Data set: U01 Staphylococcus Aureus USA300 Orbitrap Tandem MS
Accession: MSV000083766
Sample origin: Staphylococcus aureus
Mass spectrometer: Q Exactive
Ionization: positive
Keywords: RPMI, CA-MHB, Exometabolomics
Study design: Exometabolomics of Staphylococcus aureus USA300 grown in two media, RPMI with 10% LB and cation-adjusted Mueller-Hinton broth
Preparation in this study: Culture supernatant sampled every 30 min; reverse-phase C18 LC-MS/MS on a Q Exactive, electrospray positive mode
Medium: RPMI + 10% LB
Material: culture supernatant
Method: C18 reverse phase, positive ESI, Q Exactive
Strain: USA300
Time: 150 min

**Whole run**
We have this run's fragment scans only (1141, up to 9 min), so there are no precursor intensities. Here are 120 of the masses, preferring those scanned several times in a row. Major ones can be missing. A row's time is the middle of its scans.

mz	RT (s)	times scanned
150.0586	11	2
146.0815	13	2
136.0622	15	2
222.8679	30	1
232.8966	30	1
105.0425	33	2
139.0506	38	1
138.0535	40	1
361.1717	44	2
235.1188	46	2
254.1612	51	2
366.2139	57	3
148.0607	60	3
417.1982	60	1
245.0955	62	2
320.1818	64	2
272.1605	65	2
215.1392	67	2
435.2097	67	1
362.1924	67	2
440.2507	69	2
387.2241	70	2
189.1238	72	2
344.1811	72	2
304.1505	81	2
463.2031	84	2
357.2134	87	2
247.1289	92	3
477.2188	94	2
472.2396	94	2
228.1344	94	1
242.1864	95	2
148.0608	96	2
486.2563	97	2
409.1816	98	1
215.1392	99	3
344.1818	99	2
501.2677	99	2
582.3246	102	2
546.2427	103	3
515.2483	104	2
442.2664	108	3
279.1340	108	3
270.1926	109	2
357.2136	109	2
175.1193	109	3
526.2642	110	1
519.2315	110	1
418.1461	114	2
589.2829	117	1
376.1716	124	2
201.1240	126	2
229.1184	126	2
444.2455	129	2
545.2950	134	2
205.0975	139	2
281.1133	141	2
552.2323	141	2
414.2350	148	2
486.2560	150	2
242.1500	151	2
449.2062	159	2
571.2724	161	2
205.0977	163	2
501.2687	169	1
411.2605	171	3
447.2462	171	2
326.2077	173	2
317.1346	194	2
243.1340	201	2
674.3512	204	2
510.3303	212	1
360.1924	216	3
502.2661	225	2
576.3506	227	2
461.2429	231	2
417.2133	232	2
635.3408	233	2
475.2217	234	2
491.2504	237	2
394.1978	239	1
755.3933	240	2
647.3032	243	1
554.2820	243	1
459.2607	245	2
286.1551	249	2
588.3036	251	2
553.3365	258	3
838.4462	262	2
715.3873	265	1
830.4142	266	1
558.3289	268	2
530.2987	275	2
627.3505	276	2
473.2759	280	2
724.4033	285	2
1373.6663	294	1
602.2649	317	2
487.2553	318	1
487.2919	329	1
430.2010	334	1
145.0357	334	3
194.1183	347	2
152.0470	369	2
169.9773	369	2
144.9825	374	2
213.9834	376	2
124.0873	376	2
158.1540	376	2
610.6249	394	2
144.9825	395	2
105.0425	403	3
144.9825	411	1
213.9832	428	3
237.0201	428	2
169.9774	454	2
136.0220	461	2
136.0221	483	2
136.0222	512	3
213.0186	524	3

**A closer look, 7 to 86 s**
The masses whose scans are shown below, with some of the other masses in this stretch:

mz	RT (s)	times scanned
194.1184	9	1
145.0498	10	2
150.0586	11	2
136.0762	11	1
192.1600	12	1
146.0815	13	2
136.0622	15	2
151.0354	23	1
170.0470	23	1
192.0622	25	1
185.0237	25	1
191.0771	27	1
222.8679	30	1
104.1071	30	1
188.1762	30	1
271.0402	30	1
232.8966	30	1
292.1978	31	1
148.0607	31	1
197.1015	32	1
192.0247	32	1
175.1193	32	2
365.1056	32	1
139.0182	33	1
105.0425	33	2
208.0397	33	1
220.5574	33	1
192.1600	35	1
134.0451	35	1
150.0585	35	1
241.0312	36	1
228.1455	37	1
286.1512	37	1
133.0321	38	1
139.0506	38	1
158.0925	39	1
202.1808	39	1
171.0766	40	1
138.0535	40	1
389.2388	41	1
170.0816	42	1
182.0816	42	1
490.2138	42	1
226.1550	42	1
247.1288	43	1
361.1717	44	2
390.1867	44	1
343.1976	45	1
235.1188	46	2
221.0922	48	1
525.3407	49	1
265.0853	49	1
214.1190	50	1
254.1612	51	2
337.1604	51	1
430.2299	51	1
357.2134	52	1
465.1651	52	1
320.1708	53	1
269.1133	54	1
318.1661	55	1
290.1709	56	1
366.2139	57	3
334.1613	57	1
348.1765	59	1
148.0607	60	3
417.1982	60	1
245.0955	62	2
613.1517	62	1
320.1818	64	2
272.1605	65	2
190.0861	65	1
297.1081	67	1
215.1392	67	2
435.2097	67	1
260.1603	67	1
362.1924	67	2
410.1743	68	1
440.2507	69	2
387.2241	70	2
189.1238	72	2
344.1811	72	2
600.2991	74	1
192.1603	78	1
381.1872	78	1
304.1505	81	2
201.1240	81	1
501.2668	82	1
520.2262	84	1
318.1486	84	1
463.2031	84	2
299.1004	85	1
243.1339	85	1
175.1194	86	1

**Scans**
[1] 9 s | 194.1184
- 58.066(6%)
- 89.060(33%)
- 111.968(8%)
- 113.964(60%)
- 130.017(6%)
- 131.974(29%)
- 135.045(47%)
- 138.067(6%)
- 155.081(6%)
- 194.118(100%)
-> Ion formula probably C11H16NO2+.

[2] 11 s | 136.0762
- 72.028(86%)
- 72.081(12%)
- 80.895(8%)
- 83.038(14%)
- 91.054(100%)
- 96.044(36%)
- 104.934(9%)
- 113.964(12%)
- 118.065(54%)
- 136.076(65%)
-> Composition C8H10NO+; not identified further.
Peak assignments:
  91.054 C7H7+ loss of CH3NO
  96.044 C5H6NO+ loss of C3H4
  118.065 C8H8N+ loss of H2O
  136.076 precursor

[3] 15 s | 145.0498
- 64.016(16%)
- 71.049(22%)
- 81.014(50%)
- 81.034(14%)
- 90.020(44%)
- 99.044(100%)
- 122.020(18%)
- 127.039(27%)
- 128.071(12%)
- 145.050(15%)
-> Composition C6H9O4+; not identified further.
Peak assignments:
  71.049 C4H7O+ loss of C2H2O3
  81.034 C5H5O+ loss of CH2O2 + H2O
  99.044 C5H7O2+ loss of CH2O2
  127.039 C6H7O3+ loss of H2O
  145.050 precursor

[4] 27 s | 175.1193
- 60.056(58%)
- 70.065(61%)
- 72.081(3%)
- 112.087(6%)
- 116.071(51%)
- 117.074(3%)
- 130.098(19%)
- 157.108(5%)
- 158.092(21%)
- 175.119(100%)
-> Putatively Arginine (C6H14N4O2, [M+H]+): N=C(N)NCCCC(N)C(=O)O.
Peak assignments:
  70.065 C4H8N+
  72.081 C4H10N+
  112.087 C5H10N3+ loss of CH5NO2
  116.071 C5H10NO2+ loss of CH5N3
  130.098 C5H12N3O+ loss of CH3NO
  157.108 C6H13N4O+ loss of H2O
  158.092 C6H12N3O2+ loss of NH3
  175.119 precursor

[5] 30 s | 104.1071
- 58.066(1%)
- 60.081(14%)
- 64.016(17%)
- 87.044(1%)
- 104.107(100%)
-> Ion formula probably C5H14NO+. This spectrum alone may not be enough to confirm it.

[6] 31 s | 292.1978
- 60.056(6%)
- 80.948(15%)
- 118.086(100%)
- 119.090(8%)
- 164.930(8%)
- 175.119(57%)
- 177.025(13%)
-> Ion formula probably C11H26N5O4+. Another ion of the same compound would help confirm this.
Peak assignments:
  118.086 C5H12NO2+
  175.119 C6H15N4O2+

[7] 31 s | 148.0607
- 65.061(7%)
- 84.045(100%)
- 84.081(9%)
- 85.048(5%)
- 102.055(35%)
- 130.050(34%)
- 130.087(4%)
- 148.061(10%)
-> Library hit: glutamic acid; C5H9NO4; [M+H]+; NC(CCC(=O)O)C(=O)O. Isomers are not excluded.
Peak assignments:
  84.045 C4H6NO+ loss of CH2O2 + H2O
  102.055 C4H8NO2+ loss of CH2O2
  130.050 C5H8NO3+ loss of H2O
  148.061 precursor

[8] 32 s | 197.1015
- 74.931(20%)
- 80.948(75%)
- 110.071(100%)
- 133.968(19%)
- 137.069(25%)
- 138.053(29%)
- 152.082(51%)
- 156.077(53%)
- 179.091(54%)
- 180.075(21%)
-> Appears at about the same time as scan 4, and together they fit one molecule, C6H14N4O2, as [M+H]+ there and [M+Na]+ here. So this ion is probably C6H14N4NaO2+.
Peak assignments:
  110.071 C5H8N3+
  137.069 C5H10N2NaO+ loss of CH4N2O
  138.053 C5H9NNaO2+ loss of CH5N3
  156.077 C6H10N3O2+
  179.091 C6H12N4NaO+ loss of H2O
  180.075 C6H11N3NaO2+ loss of NH3
Chance of each structure for C6H14N4O2 [M+Na]+:
  Arginine, NC(N)=NCCCC(N)C(=O)O 28%
  not listed 72%

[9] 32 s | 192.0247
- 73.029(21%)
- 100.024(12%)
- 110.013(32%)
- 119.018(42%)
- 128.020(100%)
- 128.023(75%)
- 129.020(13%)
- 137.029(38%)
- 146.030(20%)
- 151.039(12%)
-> Appears at about the same time as scan 7, and together they fit one molecule, C5H9NO4, as [M+H]+ there and [M+2Na-H]+ here. Without that clue: Not annotated.

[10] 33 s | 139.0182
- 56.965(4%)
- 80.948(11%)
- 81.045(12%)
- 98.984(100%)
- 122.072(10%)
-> Reads as inorganic or metal-containing ion.

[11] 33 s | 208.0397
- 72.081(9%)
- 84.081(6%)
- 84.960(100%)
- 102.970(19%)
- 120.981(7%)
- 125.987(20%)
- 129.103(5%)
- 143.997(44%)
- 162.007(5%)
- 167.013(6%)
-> Probably not a sample metabolite as such: calcium adduct ion, CaC7H10N3O2+.

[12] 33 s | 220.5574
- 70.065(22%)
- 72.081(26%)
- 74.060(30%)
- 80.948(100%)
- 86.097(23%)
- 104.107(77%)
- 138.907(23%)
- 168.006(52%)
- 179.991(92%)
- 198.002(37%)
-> No annotation.

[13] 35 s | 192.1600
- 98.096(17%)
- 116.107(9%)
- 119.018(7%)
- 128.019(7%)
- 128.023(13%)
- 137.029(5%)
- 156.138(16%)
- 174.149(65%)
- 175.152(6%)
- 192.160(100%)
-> Likely formula C9H21NO3 ([M+H]+, ion C9H22NO3+).
Peak assignments:
  98.096 C6H12N+
  116.107 C6H14NO+ loss of C3H8O2
  156.138 C9H18NO+ loss of 2 H2O
  174.149 C9H20NO2+ loss of H2O
  192.160 precursor

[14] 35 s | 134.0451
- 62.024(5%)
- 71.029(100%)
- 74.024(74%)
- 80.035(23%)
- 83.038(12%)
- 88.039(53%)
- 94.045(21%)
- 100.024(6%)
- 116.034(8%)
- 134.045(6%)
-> Composition C4H8NO4+; not identified further. Class: Carboxylic acids and derivatives.
Peak assignments:
  62.024 CH4NO2+ loss of C3H4O2
  74.024 C2H4NO2+ loss of C2H4O2
  80.035 CH6NO3+ loss of C3H2O
  88.039 C3H6NO2+ loss of CH2O2
  116.034 C4H6NO3+ loss of H2O
  134.045 precursor

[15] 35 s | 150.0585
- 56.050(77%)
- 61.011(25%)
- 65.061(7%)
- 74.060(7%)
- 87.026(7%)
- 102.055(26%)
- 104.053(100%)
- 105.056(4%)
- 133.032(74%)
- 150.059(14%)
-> Putatively Methionine (C5H11NO2S, [M+H]+): CSCCC(N)C(=O)O.
Peak assignments:
  56.050 C3H6N+ loss of C2H6O2S
  61.011 C2H5S+ loss of C3H7NO2
  74.060 C3H8NO+ loss of C2H4OS
  87.026 C4H7S+ loss of CH5NO2
  102.055 C4H8NO2+ loss of CH4S
  104.053 C4H10NS+ loss of CH2O2
  133.032 C5H9O2S+ loss of NH3
  150.059 precursor

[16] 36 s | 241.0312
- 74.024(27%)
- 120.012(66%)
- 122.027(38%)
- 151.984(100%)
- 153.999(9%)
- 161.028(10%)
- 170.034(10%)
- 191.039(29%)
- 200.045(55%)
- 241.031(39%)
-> Likely Cystine, NC(CSSCC(N)C(=O)O)C(=O)O or a close isomer (C6H12N2O4S2, [M+H]+).
Peak assignments:
  74.024 C2H4NO2+
  120.012 C3H6NO2S+
  122.027 C3H8NO2S+
  151.984 C3H6NO2S2+ loss of C3H7NO2
  153.999 C3H8NO2S2+ loss of C3H5NO2
  241.031 precursor
Chance of each structure for C6H12N2O4S2 [M+H]+:
  Cystine, NC(CSSCC(N)C(=O)O)C(=O)O 33%
  not listed 67%

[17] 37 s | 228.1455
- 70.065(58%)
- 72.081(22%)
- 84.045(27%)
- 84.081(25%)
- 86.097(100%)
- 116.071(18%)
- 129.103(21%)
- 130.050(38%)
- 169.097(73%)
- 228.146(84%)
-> Ion formula probably C9H18N5O2+. This spectrum alone may not be enough to confirm it.
Peak assignments:
  70.065 C4H8N+
  72.081 C4H10N+
  84.045 C4H6NO+
  84.081 C5H10N+
  86.097 C5H12N+
  116.071 C5H10NO2+
  129.103 C6H13N2O+ loss of C3H5N3O
  169.097 C8H13N2O2+ loss of CH5N3
  228.146 precursor

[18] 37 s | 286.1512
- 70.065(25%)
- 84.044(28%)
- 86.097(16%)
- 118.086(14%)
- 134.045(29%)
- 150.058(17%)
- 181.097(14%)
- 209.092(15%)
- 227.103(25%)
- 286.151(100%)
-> Likely formula C11H19N5O4 ([M+H]+, ion C11H20N5O4+).
Peak assignments:
  70.065 C4H8N+
  84.044 C4H6NO+
  86.097 C5H12N+
  118.086 C5H12NO2+
  134.045 C4H8NO4+
  181.097 C9H13N2O2+
  209.092 C10H13N2O3+ loss of CH7N3O
  227.103 C10H15N2O4+ loss of CH5N3
  286.151 precursor
Chance of each structure for C11H19N5O4 [M+H]+:
  cyclo(L-arginyl-glutamyl), N=C(N)NCCCC1NC(=O)C(CCC(=O)O)NC1=O 13%
  NC(N)=NCCCC(NC(=O)C1CCC(=O)N1)C(=O)O 8%
  not listed 79%

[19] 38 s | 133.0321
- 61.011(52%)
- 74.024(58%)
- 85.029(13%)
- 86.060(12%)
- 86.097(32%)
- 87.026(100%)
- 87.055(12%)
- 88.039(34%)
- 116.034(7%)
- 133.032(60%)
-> Appears at about the same time as scan 15, and the two masses fit one molecule, C5H11NO2S, as [M+H]+ there and [M+H-NH3]+ here. From this scan alone: Precursor loses CH2O2 to 87.026, CH4S to 85.029. Fragments with one fitting formula: 87.055 C3H7N2O+, 85.029 C4H5O2+.

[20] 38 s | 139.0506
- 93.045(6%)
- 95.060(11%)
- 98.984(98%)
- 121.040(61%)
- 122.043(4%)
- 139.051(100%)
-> Composition C6H7N2O2+; not identified further.

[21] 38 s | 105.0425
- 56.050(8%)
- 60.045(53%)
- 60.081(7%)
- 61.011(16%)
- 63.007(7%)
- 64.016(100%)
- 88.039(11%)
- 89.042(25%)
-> Ion formula probably C4H6N2Na+. This scan alone may not settle the call.

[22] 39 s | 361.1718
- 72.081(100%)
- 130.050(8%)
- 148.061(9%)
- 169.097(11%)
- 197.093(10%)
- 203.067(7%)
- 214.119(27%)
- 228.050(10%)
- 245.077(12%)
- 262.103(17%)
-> Tentatively Val-Asn-Glu, CC(C)C(N)C(=O)NC(CC(N)=O)C(=O)NC(CCC(=O)O)C(=O)O or a related isomer (C14H24N4O7, [M+H]+).
Peak assignments:
  72.081 C4H10N+
  130.050 C5H8NO3+
  148.061 C5H10NO4+
  169.097 C8H13N2O2+
  197.093 C9H13N2O3+
  203.067 C7H11N2O5+
  214.119 C9H16N3O3+
  228.050 C9H10NO6+
  245.077 C9H13N2O6+
  262.103 C9H16N3O6+ loss of C5H9NO

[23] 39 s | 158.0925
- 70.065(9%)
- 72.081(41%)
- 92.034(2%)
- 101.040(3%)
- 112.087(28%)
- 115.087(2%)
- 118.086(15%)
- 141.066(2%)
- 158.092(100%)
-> Composition C6H12N3O2+; not identified further.
Peak assignments:
  70.065 C4H8N+ loss of C2H4N2O2
  72.081 C4H10N+ loss of C2H2N2O2
  112.087 C5H10N3+ loss of CH2O2
  115.087 C5H11N2O+ loss of HNCO
  118.086 C5H12NO2+ loss of CN2
  141.066 C6H9N2O2+ loss of NH3
  158.092 precursor

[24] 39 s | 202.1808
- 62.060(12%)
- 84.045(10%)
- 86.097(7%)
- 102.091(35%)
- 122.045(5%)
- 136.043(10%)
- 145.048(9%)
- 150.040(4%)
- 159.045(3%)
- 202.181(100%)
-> Tentatively 4-Hydroxy-1-(2-hydroxyethyl)-2,2,6,6-tetramethylpiperidine, CC1(C)CC(O)CC(C)(C)N1CCO or a related isomer (C11H23NO2, [M+H]+).
Peak assignments:
  62.060 C2H8NO+
  84.045 C4H6NO+
  86.097 C5H12N+
  102.091 C5H12NO+
  202.181 precursor
Chance of each structure for C11H23NO2 [M+H]+:
  4-Hydroxy-1-(2-hydroxyethyl)-2,2,6,6-tetramethylpiperidine, CC1(C)CC(O)CC(C)(C)N1CCO 30%
  1-hydroxy-2,2,6-trimethyl-6-propylpiperidin-4-ol, CCCC1(C)CC(O)CC(C)(C)N1O 6%
  1-(2-hydroxyethyl)-2,2,5,5-tetramethylpiperidin-4-ol, CC1(C)CN(CCO)C(C)(C)CC1O 5%
  not listed 59%

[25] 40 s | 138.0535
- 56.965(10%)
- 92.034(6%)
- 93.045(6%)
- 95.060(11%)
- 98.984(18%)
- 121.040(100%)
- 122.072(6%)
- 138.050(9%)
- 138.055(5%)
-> Fragments with one fitting formula: 93.045 C5H5N2+.

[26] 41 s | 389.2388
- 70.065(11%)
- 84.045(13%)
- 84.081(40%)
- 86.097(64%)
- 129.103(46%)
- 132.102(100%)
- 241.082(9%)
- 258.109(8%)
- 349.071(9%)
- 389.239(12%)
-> Tentatively Lys-Ile-Glu, CCC(C)C(NC(=O)C(N)CCCCN)C(=O)NC(CCC(=O)O)C(=O)O or a related isomer (C17H32N4O6, [M+H]+). Class: Polypeptides.
Peak assignments:
  70.065 C4H8N+
  84.045 C4H6NO+
  84.081 C5H10N+
  86.097 C5H12N+
  129.103 C6H13N2O+
  132.102 C6H14NO2+
  258.109 C10H16N3O5+
  389.239 precursor
Chance of each structure for C17H32N4O6 [M+H]+:
  Lys-Ile-Glu, CCC(C)C(NC(=O)C(N)CCCCN)C(=O)NC(CCC(=O)O)C(=O)O 29%
  Lys-Leu-Glu, CC(C)CC(NC(=O)C(N)CCCCN)C(=O)NC(CCC(=O)O)C(=O)O 9%
  not listed 62%

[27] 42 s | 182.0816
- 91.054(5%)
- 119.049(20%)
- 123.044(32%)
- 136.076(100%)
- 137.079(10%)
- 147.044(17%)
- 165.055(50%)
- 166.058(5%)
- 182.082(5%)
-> [M+H]+, C9H11NO3, NC(Cc1ccc(O)cc1)C(=O)O, Tyrosine [level 2] A positional isomer or stereoisomer could give the same spectrum.
Peak assignments:
  91.054 C7H7+ loss of C2H5NO3
  119.049 C8H7O+ loss of CH5NO2
  123.044 C7H7O2+ loss of C2H5NO
  136.076 C8H10NO+ loss of CH2O2
  147.044 C9H7O2+ loss of H2O + NH3
  165.055 C9H9O3+ loss of NH3
  182.082 precursor

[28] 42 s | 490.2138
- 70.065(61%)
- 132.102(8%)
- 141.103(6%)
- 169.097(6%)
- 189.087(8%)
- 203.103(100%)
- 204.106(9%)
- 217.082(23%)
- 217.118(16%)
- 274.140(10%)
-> Likely formula C19H31N5O10 ([M+H]+, ion C19H32N5O10+).
Peak assignments:
  70.065 C4H8N+
  132.102 C6H14NO2+
  141.103 C7H13N2O+
  169.097 C8H13N2O2+
  189.087 C7H13N2O4+
  203.103 C8H15N2O4+
  217.082 C8H13N2O5+
  217.118 C9H17N2O4+
  274.140 C11H20N3O5+

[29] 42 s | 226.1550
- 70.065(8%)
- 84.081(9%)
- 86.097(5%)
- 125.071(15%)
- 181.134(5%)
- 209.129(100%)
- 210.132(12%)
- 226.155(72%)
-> Likely formula C11H19N3O2 ([M+H]+, ion C11H20N3O2+).
Peak assignments:
  70.065 C4H8N+
  84.081 C5H10N+
  86.097 C5H12N+
  125.071 C6H9N2O+
  181.134 C10H17N2O+ loss of CH3NO
  209.129 C11H17N2O2+ loss of NH3
  226.155 precursor
Chance of each structure for C11H19N3O2 [M+H]+:
  NCCCCC1NC(=O)C2CCCN2C1=O 40%
  not listed 60%

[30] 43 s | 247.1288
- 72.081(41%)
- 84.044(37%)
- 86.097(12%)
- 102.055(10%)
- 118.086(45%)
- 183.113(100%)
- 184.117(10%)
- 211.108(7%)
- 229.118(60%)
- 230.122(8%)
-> Tentatively H-glu-val-oh, CC(C)C(NC(=O)C(N)CCC(=O)O)C(=O)O or a related isomer (C10H18N2O5, [M+H]+).
Peak assignments:
  72.081 C4H10N+
  84.044 C4H6NO+
  86.097 C5H12N+
  102.055 C4H8NO2+
  118.086 C5H12NO2+
  183.113 C9H15N2O2+ loss of CH2O2 + H2O
  211.108 C10H15N2O3+ loss of 2 H2O
  229.118 C10H17N2O4+ loss of H2O

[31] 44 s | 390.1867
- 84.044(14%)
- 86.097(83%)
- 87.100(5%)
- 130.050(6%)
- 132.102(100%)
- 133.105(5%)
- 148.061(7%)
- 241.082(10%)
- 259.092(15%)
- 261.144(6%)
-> Tentatively Glu-Glu-Ile, CCC(C)C(NC(=O)C(CCC(=O)O)NC(=O)C(N)CCC(=O)O)C(=O)O or a related isomer (C16H27N3O8, [M+H]+).
Peak assignments:
  84.044 C4H6NO+
  86.097 C5H12N+
  130.050 C5H8NO3+
  132.102 C6H14NO2+
  148.061 C5H10NO4+
  241.082 C10H13N2O5+
  259.092 C10H15N2O6+
  261.144 C11H21N2O5+
Chance of each structure for C16H27N3O8 [M+H]+:
  Glu-Glu-Ile, CCC(C)C(NC(=O)C(CCC(=O)O)NC(=O)C(N)CCC(=O)O)C(=O)O 30%
  Glu-Glu-Leu, CC(C)CC(NC(=O)C(CCC(=O)O)NC(=O)C(N)CCC(=O)O)C(=O)O 10%
  Glu-Ile-Glu, CCC(C)C(NC(=O)C(N)CCC(=O)O)C(=O)NC(CCC(=O)O)C(=O)O 3%
  not listed 57%

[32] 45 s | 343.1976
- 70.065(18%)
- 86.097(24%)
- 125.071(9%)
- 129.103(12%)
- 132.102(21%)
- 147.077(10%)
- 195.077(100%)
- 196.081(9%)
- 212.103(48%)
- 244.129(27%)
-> Tentatively Val-Pro-Gln, CC(C)C(N)C(=O)N1CCCC1C(=O)NC(CCC(N)=O)C(=O)O or a related isomer (C15H26N4O5, [M+H]+).
Peak assignments:
  70.065 C4H8N+
  86.097 C5H12N+
  125.071 C6H9N2O+
  129.103 C6H13N2O+
  132.102 C6H14NO2+
  147.077 C5H11N2O3+
  195.077 C9H11N2O3+
  212.103 C9H14N3O3+
  244.129 C10H18N3O4+ loss of C5H9NO

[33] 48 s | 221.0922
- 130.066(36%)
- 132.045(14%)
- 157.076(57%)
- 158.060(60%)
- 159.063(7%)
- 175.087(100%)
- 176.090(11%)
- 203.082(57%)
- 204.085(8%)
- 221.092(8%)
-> [M+H]+ of C11H12N2O3; best candidate, uncertain: Oxindolylalanine, NC(CC1C(=O)Nc2ccccc21)C(=O)O.
Peak assignments:
  130.066 C9H8N+ loss of C2H5NO3
  132.045 C8H6NO+ loss of C3H7NO2
  157.076 C10H9N2+ loss of CH2O2 + H2O
  158.060 C10H8NO+ loss of CH5NO2
  175.087 C10H11N2O+ loss of CH2O2
  203.082 C11H11N2O2+ loss of H2O
  221.092 precursor
Chance of each structure for C11H12N2O3 [M+H]+:
  Oxindolylalanine, NC(CC1C(=O)Nc2ccccc21)C(=O)O 53%
  O=C(O)C1CC2c3ccccc3NOC2N1 4%
  2-(3-amino-2-oxo-3,4-dihydro-1H-quinolin-4-yl)acetic acid, NC1C(=O)Nc2ccccc2C1CC(=O)O 4%
  O=C(O)C1CC2(O)c3ccccc3NC2N1 3%
  not listed 36%

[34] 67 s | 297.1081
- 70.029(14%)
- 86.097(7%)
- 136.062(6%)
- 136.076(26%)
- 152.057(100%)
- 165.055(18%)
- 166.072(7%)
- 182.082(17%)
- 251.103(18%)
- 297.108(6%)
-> Ion formula probably C13H17N2O6+.

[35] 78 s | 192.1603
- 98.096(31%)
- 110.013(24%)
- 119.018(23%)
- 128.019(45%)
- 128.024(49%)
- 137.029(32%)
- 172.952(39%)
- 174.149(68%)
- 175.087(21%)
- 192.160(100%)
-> Likely formula C9H21NO3 ([M+H]+, ion C9H22NO3+). Some main peaks are unassigned, so the spectrum may be mixed.

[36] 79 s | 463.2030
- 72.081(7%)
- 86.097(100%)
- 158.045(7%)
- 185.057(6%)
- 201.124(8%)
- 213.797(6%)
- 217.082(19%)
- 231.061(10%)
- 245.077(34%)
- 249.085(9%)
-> Likely formula C18H30N4O10 ([M+H]+, ion C18H31N4O10+). This scan alone may not settle the call.
Peak assignments:
  72.081 C4H10N+
  86.097 C5H12N+
  158.045 C6H8NO4+
  185.057 C7H9N2O4+
  201.124 C9H17N2O3+
  217.082 C8H13N2O5+
  231.061 C8H11N2O6+
  245.077 C9H13N2O6+

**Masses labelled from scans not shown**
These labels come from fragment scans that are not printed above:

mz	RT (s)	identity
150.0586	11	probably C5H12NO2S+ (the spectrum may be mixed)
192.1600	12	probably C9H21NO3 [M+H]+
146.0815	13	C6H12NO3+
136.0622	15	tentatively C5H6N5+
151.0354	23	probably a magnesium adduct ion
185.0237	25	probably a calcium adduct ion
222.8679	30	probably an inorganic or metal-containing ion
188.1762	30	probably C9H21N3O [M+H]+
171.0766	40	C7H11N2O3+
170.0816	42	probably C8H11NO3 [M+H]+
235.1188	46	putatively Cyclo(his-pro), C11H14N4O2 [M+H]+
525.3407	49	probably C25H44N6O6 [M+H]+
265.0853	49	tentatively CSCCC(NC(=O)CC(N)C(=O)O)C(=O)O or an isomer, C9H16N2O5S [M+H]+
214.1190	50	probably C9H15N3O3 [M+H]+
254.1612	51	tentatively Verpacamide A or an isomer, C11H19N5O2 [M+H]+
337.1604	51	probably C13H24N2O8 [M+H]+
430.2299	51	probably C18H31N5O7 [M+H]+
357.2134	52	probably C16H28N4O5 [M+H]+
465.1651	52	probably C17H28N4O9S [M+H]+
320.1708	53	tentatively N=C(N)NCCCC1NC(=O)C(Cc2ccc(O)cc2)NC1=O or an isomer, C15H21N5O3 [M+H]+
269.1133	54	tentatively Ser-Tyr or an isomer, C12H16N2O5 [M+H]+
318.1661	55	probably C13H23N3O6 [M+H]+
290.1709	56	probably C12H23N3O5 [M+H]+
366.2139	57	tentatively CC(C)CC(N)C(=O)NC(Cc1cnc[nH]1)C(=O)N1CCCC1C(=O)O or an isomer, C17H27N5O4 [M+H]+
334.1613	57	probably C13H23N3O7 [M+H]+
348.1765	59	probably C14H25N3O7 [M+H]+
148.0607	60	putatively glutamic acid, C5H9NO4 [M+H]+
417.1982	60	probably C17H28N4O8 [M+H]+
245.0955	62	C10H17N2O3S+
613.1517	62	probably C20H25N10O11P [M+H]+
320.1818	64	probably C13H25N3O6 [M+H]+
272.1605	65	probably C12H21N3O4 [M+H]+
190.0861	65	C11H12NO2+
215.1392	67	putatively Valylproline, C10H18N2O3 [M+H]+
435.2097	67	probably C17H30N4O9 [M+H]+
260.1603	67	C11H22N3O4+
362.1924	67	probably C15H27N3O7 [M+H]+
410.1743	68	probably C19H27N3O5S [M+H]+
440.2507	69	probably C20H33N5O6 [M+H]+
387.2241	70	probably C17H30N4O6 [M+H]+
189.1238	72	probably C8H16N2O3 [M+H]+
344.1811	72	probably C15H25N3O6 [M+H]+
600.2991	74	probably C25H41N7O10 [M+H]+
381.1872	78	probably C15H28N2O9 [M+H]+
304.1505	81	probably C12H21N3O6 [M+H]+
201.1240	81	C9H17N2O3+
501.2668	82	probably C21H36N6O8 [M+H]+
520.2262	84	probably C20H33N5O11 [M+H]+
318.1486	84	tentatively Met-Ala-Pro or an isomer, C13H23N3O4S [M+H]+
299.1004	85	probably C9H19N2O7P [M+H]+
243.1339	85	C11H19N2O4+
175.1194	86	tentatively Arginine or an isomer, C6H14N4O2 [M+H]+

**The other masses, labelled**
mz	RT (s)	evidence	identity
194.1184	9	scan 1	tentatively C11H16NO2+
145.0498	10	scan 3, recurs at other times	C6H9O4+ (perhaps background, or a peak's tail)
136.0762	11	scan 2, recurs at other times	C8H10NO+ (perhaps background, or a peak's tail)
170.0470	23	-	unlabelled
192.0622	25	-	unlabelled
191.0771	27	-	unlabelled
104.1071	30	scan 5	tentatively C5H14NO+
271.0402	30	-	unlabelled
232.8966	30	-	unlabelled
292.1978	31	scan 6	tentatively C11H26N5O4+
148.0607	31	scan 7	putatively glutamic acid, C5H9NO4 [M+H]+
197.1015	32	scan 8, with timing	probably [M+Na]+ of the molecule that gives 175.1193 (putatively Arginine)
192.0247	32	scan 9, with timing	probably [M+2Na-H]+ of the molecule that gives 148.0607 (putatively glutamic acid)
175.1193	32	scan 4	putatively Arginine, C6H14N4O2 [M+H]+
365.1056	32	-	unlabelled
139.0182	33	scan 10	probably an inorganic or metal-containing ion
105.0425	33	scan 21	tentatively C4H6N2Na+
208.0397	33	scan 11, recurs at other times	probably a calcium adduct ion (perhaps background, or a peak's tail)
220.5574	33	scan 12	unlabelled
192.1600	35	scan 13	probably C9H21NO3 [M+H]+
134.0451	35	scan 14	C4H8NO4+
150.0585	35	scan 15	putatively Methionine, C5H11NO2S [M+H]+
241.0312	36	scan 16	likely Cystine or an isomer, C6H12N2O4S2 [M+H]+
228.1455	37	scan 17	tentatively C9H18N5O2+
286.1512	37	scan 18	probably C11H19N5O4 [M+H]+
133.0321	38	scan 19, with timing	probably [M+H-NH3]+ of the molecule that gives 150.0585 (putatively Methionine)
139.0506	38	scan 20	probably C6H7N2O2+
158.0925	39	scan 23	C6H12N3O2+
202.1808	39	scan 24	tentatively 4-Hydroxy-1-(2-hydroxyethyl)-2,2,6,6-tetramethylpiperidine or an isomer, C11H23NO2 [M+H]+, usually a lab contaminant
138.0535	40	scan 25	unlabelled
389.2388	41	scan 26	tentatively Lys-Ile-Glu or an isomer, C17H32N4O6 [M+H]+
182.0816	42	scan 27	putatively Tyrosine, C9H11NO3 [M+H]+
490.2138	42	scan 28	probably C19H31N5O10 [M+H]+
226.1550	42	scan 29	probably C11H19N3O2 [M+H]+
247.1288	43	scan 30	tentatively H-glu-val-oh or an isomer, C10H18N2O5 [M+H]+
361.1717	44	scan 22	tentatively Val-Asn-Glu or an isomer, C14H24N4O7 [M+H]+
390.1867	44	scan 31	tentatively Glu-Glu-Ile or an isomer, C16H27N3O8 [M+H]+
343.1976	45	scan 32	tentatively Val-Pro-Gln or an isomer, C15H26N4O5 [M+H]+
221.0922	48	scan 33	tentatively Oxindolylalanine, C11H12N2O3 [M+H]+
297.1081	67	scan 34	tentatively C13H17N2O6+
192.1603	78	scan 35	probably C9H21NO3 [M+H]+ (the spectrum may be mixed)
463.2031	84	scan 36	probably C18H30N4O10 [M+H]+

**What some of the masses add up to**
- At 31 s, 2 masses probably come from one molecule, putatively glutamic acid (C5H9NO4): 148.0607 [M+H]+ and 192.0247 [M+2Na-H]+.
- At 32 s, 2 masses probably come from one molecule, putatively Arginine (C6H14N4O2): 175.1193 [M+H]+ and 197.1015 [M+Na]+.
- At 35 s, 2 masses probably come from one molecule, putatively Methionine (C5H11NO2S): 150.0585 [M+H]+ and 133.0321 [M+H-NH3]+.